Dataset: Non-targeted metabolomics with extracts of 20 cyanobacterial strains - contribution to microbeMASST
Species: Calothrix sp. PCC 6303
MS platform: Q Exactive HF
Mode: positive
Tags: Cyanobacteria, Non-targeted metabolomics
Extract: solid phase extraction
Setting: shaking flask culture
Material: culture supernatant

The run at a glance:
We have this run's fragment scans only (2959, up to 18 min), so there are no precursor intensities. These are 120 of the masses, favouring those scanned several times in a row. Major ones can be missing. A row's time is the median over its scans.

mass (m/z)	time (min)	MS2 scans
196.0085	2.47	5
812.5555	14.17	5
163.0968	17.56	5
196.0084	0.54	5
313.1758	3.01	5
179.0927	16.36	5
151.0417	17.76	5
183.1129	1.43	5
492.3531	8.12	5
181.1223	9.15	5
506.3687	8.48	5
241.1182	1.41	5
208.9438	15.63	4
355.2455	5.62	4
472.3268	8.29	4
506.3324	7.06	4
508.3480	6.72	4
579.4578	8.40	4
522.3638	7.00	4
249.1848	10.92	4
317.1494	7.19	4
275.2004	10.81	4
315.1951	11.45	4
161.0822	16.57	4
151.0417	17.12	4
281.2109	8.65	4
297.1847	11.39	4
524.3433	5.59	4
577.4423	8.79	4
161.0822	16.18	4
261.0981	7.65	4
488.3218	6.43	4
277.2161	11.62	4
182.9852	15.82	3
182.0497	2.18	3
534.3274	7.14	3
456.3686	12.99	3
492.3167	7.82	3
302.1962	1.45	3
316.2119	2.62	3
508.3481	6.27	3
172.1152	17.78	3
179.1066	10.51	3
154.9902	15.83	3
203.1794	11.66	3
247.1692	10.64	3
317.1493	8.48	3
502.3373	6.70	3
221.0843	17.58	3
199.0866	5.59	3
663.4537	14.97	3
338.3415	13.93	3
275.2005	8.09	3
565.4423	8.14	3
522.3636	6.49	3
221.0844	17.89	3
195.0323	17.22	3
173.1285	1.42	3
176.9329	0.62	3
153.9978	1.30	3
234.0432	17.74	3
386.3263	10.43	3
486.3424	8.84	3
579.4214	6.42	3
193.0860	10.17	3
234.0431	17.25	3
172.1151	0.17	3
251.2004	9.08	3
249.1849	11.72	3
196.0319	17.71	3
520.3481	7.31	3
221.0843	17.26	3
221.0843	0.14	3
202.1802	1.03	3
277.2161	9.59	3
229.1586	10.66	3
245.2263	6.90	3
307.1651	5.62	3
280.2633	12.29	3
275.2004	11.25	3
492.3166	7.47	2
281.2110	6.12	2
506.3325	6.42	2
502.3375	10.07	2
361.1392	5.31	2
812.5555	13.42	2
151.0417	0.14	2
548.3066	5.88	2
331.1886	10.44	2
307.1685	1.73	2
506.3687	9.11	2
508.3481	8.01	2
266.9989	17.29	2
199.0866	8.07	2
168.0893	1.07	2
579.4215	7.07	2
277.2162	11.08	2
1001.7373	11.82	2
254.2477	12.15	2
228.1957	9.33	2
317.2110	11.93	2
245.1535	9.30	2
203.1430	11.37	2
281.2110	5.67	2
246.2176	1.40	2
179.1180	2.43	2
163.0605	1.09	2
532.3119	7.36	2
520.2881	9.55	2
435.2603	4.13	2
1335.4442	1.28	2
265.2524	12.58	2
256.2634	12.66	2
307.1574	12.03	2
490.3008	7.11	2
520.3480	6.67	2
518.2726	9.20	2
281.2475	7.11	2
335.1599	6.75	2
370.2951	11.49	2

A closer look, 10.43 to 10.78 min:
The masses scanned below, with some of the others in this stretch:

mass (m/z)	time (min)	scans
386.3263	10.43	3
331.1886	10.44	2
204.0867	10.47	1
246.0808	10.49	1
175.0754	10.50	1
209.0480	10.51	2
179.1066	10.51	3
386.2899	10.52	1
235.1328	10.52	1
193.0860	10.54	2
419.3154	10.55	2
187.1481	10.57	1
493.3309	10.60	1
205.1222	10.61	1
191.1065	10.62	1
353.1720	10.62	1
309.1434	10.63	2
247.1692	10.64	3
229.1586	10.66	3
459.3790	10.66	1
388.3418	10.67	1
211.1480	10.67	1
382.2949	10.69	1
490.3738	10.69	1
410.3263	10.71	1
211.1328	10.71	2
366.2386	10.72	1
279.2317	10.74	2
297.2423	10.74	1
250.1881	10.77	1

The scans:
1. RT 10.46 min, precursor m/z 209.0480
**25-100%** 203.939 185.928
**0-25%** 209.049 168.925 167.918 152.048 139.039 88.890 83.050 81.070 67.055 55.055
Reads as inorganic or metal-containing ion.

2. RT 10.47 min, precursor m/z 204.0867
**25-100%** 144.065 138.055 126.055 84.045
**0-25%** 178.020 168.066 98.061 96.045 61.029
C8H15NO6, seen as [M+H-H2O]+. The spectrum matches N-acetylglucosamine, CC(O)=NC1C(O)OC(CO)C(O)C1O (MSI level 2).
Peaks: 61.029 C2H5O2+; 84.045 C4H6NO+; 96.045 C5H6NO+; 98.061 C5H8NO+; 126.055 C6H8NO2+ loss of C2H6O3; 138.055 C7H8NO2+; 144.065 C6H10NO3+ loss of C2H4O2; 168.066 C8H10NO3+ loss of 2 H2O

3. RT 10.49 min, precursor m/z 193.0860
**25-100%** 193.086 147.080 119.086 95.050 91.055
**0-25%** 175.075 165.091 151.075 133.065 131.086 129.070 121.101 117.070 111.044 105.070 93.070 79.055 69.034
Composition C11H13O3+; not identified further.
Peaks: 69.034 C4H5O+; 79.055 C6H7+; 91.055 C7H7+; 93.070 C7H9+; 95.050 C6H7O+ loss of C5H6O2; 105.070 C8H9+ loss of C3H4O3; 111.044 C6H7O2+ loss of C5H6O; 117.070 C9H9+ loss of C2H4O3; 119.086 C9H11+ loss of C2H2O3; 121.101 C9H13+ loss of C2O3; 129.070 C10H9+ loss of CH2O2 + H2O; 131.086 C10H11+ loss of CH2O3; 133.065 C9H9O+ loss of C2H4O2; 147.080 C10H11O+ loss of CH2O2; 151.075 C9H11O2+ loss of C2H2O; 165.091 C10H13O2+ loss of CO; 175.075 C11H11O2+ loss of H2O; 193.086 C11H13O3+ (precursor)

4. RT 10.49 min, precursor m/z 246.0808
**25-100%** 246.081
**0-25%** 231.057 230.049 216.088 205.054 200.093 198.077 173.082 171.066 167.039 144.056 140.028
Ion C11H12N5S+, likely [M+H]+ of C11H11N5S; structure open.
Peaks: 140.028 C5H6N3S+; 144.056 C8H6N3+; 167.039 C6H7N4S+ loss of C5H5N; 171.066 C9H7N4+ loss of C2H5NS; 173.082 C9H9N4+ loss of C2H3NS; 198.077 C10H8N5+ loss of CH4S; 200.093 C10H10N5+ loss of CH2S; 205.054 C9H9N4S+ loss of C2H3N; 230.049 C10H8N5S+ loss of CH4; 231.057 C10H9N5S+•; 246.081 C11H12N5S+ (precursor)

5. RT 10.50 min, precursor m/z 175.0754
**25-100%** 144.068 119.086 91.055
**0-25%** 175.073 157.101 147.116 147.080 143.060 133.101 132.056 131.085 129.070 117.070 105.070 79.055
Composition C11H11O2+; not identified further.
Peaks: 91.055 C7H7+ loss of C4H4O2; 105.070 C8H9+ loss of C3H2O2; 117.070 C9H9+ loss of C2H2O2; 119.086 C9H11+ loss of C2O2; 129.070 C10H9+ loss of CH2O2; 147.080 C10H11O+ loss of CO

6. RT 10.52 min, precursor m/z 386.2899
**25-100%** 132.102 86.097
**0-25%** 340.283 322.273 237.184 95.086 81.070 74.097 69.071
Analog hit: FA 14:1 amide of leucine | [M+H]+ | delta +46.0055 | +CH2O2. Formula C21H39NO5, [M+H]+. Treat the relationship as a lead only.
Peaks: 69.071 C5H9+; 81.070 C6H9+; 86.097 C5H12N+; 95.086 C7H11+; 132.102 C6H14NO2+

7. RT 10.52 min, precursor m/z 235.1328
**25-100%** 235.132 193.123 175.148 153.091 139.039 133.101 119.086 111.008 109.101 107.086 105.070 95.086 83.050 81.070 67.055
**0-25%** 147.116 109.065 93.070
Composition C14H19O3+; not identified further.
Peaks: 67.055 C5H7+; 81.070 C6H9+; 83.050 C5H7O+; 93.070 C7H9+; 95.086 C7H11+; 105.070 C8H9+; 107.086 C8H11+; 109.065 C7H9O+; 109.101 C8H13+; 111.008 C5H3O3+; 119.086 C9H11+; 133.101 C10H13+; 139.039 C7H7O3+ loss of C7H12; 147.116 C11H15+ loss of C3H4O3; 153.091 C9H13O2+ loss of C5H6O; 193.123 C12H17O2+ loss of C2H2O; 235.132 C14H19O3+ (precursor)
Possible structures for C14H18O3 [M+H]+ (probability): CC=CC=CCCCCc1cc(O)cc(=O)o1 (in silico): 0.14; 6-[(E)-6-cyclopropylhex-4-enyl]-4-hydroxypyran-2-one, O=c1cc(O)cc(CCCC=CCC2CC2)o1: 0.04; other: 0.82

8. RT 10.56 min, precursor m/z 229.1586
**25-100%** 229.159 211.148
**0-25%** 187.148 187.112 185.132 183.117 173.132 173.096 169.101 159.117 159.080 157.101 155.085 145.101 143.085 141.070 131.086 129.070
Composition C16H21O+; not identified further.
Peaks: 129.070 C10H9+; 131.086 C10H11+ loss of C6H10O; 141.070 C11H9+ loss of C5H12O; 143.085 C11H11+ loss of C5H10O; 145.101 C11H13+ loss of C5H8O; 155.085 C12H11+ loss of C4H10O; 157.101 C12H13+ loss of C4H8O; 159.080 C11H11O+ loss of C5H10; 159.117 C12H15+ loss of C4H6O; 169.101 C13H13+ loss of C3H8O; 173.096 C12H13O+ loss of C4H8; 173.132 C13H17+ loss of C3H4O; 183.117 C14H15+ loss of C2H6O; 185.132 C14H17+ loss of C2H4O; 187.112 C13H15O+ loss of C3H6; 187.148 C14H19+ loss of C2H2O; 211.148 C16H19+ loss of H2O; 229.159 C16H21O+ (precursor)

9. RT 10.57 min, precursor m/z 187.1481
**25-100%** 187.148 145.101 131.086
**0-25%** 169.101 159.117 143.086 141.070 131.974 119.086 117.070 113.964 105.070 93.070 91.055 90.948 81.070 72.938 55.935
Composition C14H19+; not identified further.
Peaks: 81.070 C6H9+; 91.055 C7H7+ loss of C7H12; 93.070 C7H9+ loss of C7H10; 105.070 C8H9+ loss of C6H10; 117.070 C9H9+ loss of C5H10; 119.086 C9H11+ loss of C5H8; 131.086 C10H11+ loss of C4H8; 143.086 C11H11+ loss of C3H8; 145.101 C11H13+ loss of C3H6; 159.117 C12H15+ loss of C2H4; 187.148 C14H19+ (precursor)

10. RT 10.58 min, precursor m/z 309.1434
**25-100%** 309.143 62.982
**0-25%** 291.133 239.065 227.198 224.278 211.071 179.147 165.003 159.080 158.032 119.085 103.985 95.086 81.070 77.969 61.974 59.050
Neutral losses: H2O to 291.133. Fragments with one fitting formula: 159.080 C11H11O+, 119.085 C9H11+, 95.086 C7H11+, 81.070 C6H9+, 59.050 C3H7O+. No formula scored well. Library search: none.

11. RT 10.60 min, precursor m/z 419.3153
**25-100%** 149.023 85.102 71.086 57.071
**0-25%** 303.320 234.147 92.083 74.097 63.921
Tentative formulas, best first: C26H43O4+ 0.85. Top candidate: [M+H]+ of C26H42O4. If C26H43O4+: fragment formulas: 149.023 C8H5O3+, 85.102 C6H13+, 71.086 C5H11+, 57.071 C4H9+. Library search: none.

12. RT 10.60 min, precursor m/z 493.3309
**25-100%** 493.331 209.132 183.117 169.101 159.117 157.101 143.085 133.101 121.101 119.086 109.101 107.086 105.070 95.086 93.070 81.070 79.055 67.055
Tentative composition C32H45O4+.
Peaks: 67.055 C5H7+; 79.055 C6H7+; 81.070 C6H9+; 93.070 C7H9+; 95.086 C7H11+; 105.070 C8H9+; 107.086 C8H11+; 109.101 C8H13+; 119.086 C9H11+; 121.101 C9H13+; 133.101 C10H13+; 143.085 C11H11+; 157.101 C12H13+; 159.117 C12H15+; 169.101 C13H13+; 183.117 C14H15+; 209.132 C16H17+; 493.331 C32H45O4+ (precursor)

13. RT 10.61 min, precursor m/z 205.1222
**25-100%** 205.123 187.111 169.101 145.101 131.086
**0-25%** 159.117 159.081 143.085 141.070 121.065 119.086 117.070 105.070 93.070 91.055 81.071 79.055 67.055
Composition C13H17O2+; not identified further.
Peaks: 79.055 C6H7+; 81.071 C6H9+; 91.055 C7H7+; 93.070 C7H9+; 105.070 C8H9+; 117.070 C9H9+ loss of C4H8O2; 119.086 C9H11+ loss of C4H6O2; 121.065 C8H9O+ loss of C5H8O; 131.086 C10H11+ loss of C3H6O2; 141.070 C11H9+; 143.085 C11H11+ loss of C2H6O2; 145.101 C11H13+ loss of C2H4O2; 159.117 C12H15+ loss of CH2O2; 169.101 C13H13+ loss of 2 H2O; 187.111 C13H15O+ loss of H2O; 205.123 C13H17O2+ (precursor)

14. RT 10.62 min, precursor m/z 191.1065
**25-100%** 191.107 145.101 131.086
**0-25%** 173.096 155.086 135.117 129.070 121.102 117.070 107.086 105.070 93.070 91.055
Composition C12H15O2+; not identified further.
Peaks: 91.055 C7H7+; 105.070 C8H9+ loss of C4H6O2; 117.070 C9H9+ loss of C3H6O2; 129.070 C10H9+ loss of C2H6O2; 131.086 C10H11+ loss of C2H4O2; 135.117 C10H15+ loss of C2O2; 145.101 C11H13+ loss of CH2O2; 155.086 C12H11+ loss of 2 H2O; 173.096 C12H13O+ loss of H2O; 191.107 C12H15O2+ (precursor)

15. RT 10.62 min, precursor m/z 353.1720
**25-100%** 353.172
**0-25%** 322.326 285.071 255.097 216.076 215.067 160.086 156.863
Composition C20H26NaO4+; not identified further. This ion alone may not settle the call.
Peaks: 215.067 C11H12NaO3+; 216.076 C11H13NaO3+•; 353.172 C20H26NaO4+ (precursor)

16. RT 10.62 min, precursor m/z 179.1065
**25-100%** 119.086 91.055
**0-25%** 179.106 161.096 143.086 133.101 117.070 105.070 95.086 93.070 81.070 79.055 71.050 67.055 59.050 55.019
Composition C11H15O2+; not identified further.
Peaks: 67.055 C5H7+; 71.050 C4H7O+; 79.055 C6H7+; 81.070 C6H9+ loss of C5H6O2; 91.055 C7H7+ loss of C4H8O2; 93.070 C7H9+ loss of C4H6O2; 105.070 C8H9+ loss of C3H6O2; 117.070 C9H9+ loss of C2H6O2; 119.086 C9H11+ loss of C2H4O2; 133.101 C10H13+ loss of CH2O2; 143.086 C11H11+ loss of 2 H2O; 161.096 C11H13O+ loss of H2O; 179.106 C11H15O2+ (precursor)

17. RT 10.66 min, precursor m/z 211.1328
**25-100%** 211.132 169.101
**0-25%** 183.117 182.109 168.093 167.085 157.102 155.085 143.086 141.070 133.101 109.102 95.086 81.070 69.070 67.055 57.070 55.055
Tentative composition C12H19O3+.

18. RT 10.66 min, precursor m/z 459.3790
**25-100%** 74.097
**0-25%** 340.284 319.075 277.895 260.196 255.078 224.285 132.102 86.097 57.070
Tentative formulas, best first: C25H51N2O5+ 0.79. If C25H51N2O5+: fragment formulas: 132.102 C6H14NO2+, 86.097 C5H12N+, 74.097 C4H12N+, 57.070 C4H9+. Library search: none.

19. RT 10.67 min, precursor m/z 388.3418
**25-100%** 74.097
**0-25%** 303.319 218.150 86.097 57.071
Composition C22H46NO4+; not identified further.
Peaks: 57.071 C4H9+; 74.097 C4H12N+; 86.097 C5H12N+

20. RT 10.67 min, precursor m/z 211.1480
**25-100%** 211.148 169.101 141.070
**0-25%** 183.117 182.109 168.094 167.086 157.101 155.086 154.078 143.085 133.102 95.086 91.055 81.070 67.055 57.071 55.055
Composition C16H19+; not identified further.
Peaks: 57.071 C4H9+; 67.055 C5H7+; 95.086 C7H11+; 133.102 C10H13+ loss of C6H6; 141.070 C11H9+ loss of C5H10; 143.085 C11H11+ loss of C5H8; 155.086 C12H11+ loss of C4H8; 167.086 C13H11+ loss of C3H8; 168.094 C13H12+•; 169.101 C13H13+ loss of C3H6; 183.117 C14H15+ loss of C2H4; 211.148 C16H19+ (precursor)

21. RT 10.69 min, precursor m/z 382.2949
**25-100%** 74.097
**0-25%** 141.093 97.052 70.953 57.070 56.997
Tentative composition C22H40NO4+.
Peaks: 56.997 C2HO2+; 57.070 C4H9+; 74.097 C4H12N+

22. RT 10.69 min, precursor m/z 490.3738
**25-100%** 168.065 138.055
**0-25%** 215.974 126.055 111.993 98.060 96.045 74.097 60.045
Fragments with one fitting formula: 138.055 C7H8NO2+, 126.055 C6H8NO2+, 96.045 C5H6NO+. No formula scored well. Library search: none.

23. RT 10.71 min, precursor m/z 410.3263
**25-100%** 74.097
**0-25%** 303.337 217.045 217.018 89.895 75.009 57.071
Fragments with one fitting formula: 74.097 C4H12N+. Tentative formulas, best first: C24H44NO4+ 0.35. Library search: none.

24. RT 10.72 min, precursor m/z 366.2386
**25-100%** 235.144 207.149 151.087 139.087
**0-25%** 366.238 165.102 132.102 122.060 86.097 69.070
Ion C19H32N3O4+, likely [M+H]+ of C19H31N3O4; structure open. Class: Carboxylic acids and derivatives.
Peaks: 69.070 C5H9+; 86.097 C5H12N+; 122.060 C7H8NO+; 132.102 C6H14NO2+; 139.087 C7H11N2O+; 151.087 C8H11N2O+; 165.102 C9H13N2O+; 207.149 C12H19N2O+; 235.144 C13H19N2O2+; 366.238 C19H32N3O4+ (precursor)

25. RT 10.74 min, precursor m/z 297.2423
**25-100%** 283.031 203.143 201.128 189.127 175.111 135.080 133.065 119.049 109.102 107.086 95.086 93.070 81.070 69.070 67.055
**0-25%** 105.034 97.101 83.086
Composition C18H33O3+; not identified further.
Peaks: 67.055 C5H7+; 69.070 C5H9+; 81.070 C6H9+; 83.086 C6H11+; 93.070 C7H9+; 95.086 C7H11+; 97.101 C7H13+; 105.034 C7H5O+; 107.086 C8H11+; 109.102 C8H13+; 119.049 C8H7O+; 133.065 C9H9O+; 135.080 C9H11O+

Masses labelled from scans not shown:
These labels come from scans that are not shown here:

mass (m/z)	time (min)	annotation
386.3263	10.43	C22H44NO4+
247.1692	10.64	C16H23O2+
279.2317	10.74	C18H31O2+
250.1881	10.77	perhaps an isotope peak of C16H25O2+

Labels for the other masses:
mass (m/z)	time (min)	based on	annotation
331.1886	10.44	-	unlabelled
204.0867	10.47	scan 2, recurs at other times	putatively N-acetylglucosamine, C8H15NO6 [M+H-H2O]+ (perhaps background, or a peak's tail)
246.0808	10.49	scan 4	probably C11H11N5S [M+H]+
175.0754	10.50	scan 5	C11H11O2+
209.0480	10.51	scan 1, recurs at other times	probably an inorganic or metal-containing ion (perhaps background, or a peak's tail)
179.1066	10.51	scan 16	C11H15O2+
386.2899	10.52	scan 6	probably C21H39NO5 [M+H]+
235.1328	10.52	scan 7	C14H19O3+
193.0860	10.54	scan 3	C11H13O3+
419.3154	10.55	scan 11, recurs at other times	unlabelled (perhaps background, or a peak's tail)
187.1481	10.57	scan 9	C14H19+
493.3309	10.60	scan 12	tentatively C32H45O4+
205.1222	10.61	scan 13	C13H17O2+
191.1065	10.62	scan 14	C12H15O2+
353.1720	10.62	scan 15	probably C20H26NaO4+
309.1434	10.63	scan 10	unlabelled
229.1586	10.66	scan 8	C16H21O+
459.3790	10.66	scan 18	unlabelled
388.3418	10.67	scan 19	C22H46NO4+
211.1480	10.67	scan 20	C16H19+
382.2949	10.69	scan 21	tentatively C22H40NO4+
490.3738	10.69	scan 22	unlabelled
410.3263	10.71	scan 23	unlabelled
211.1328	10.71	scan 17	tentatively C12H19O3+
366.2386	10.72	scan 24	probably C19H31N3O4 [M+H]+
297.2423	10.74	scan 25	C18H33O3+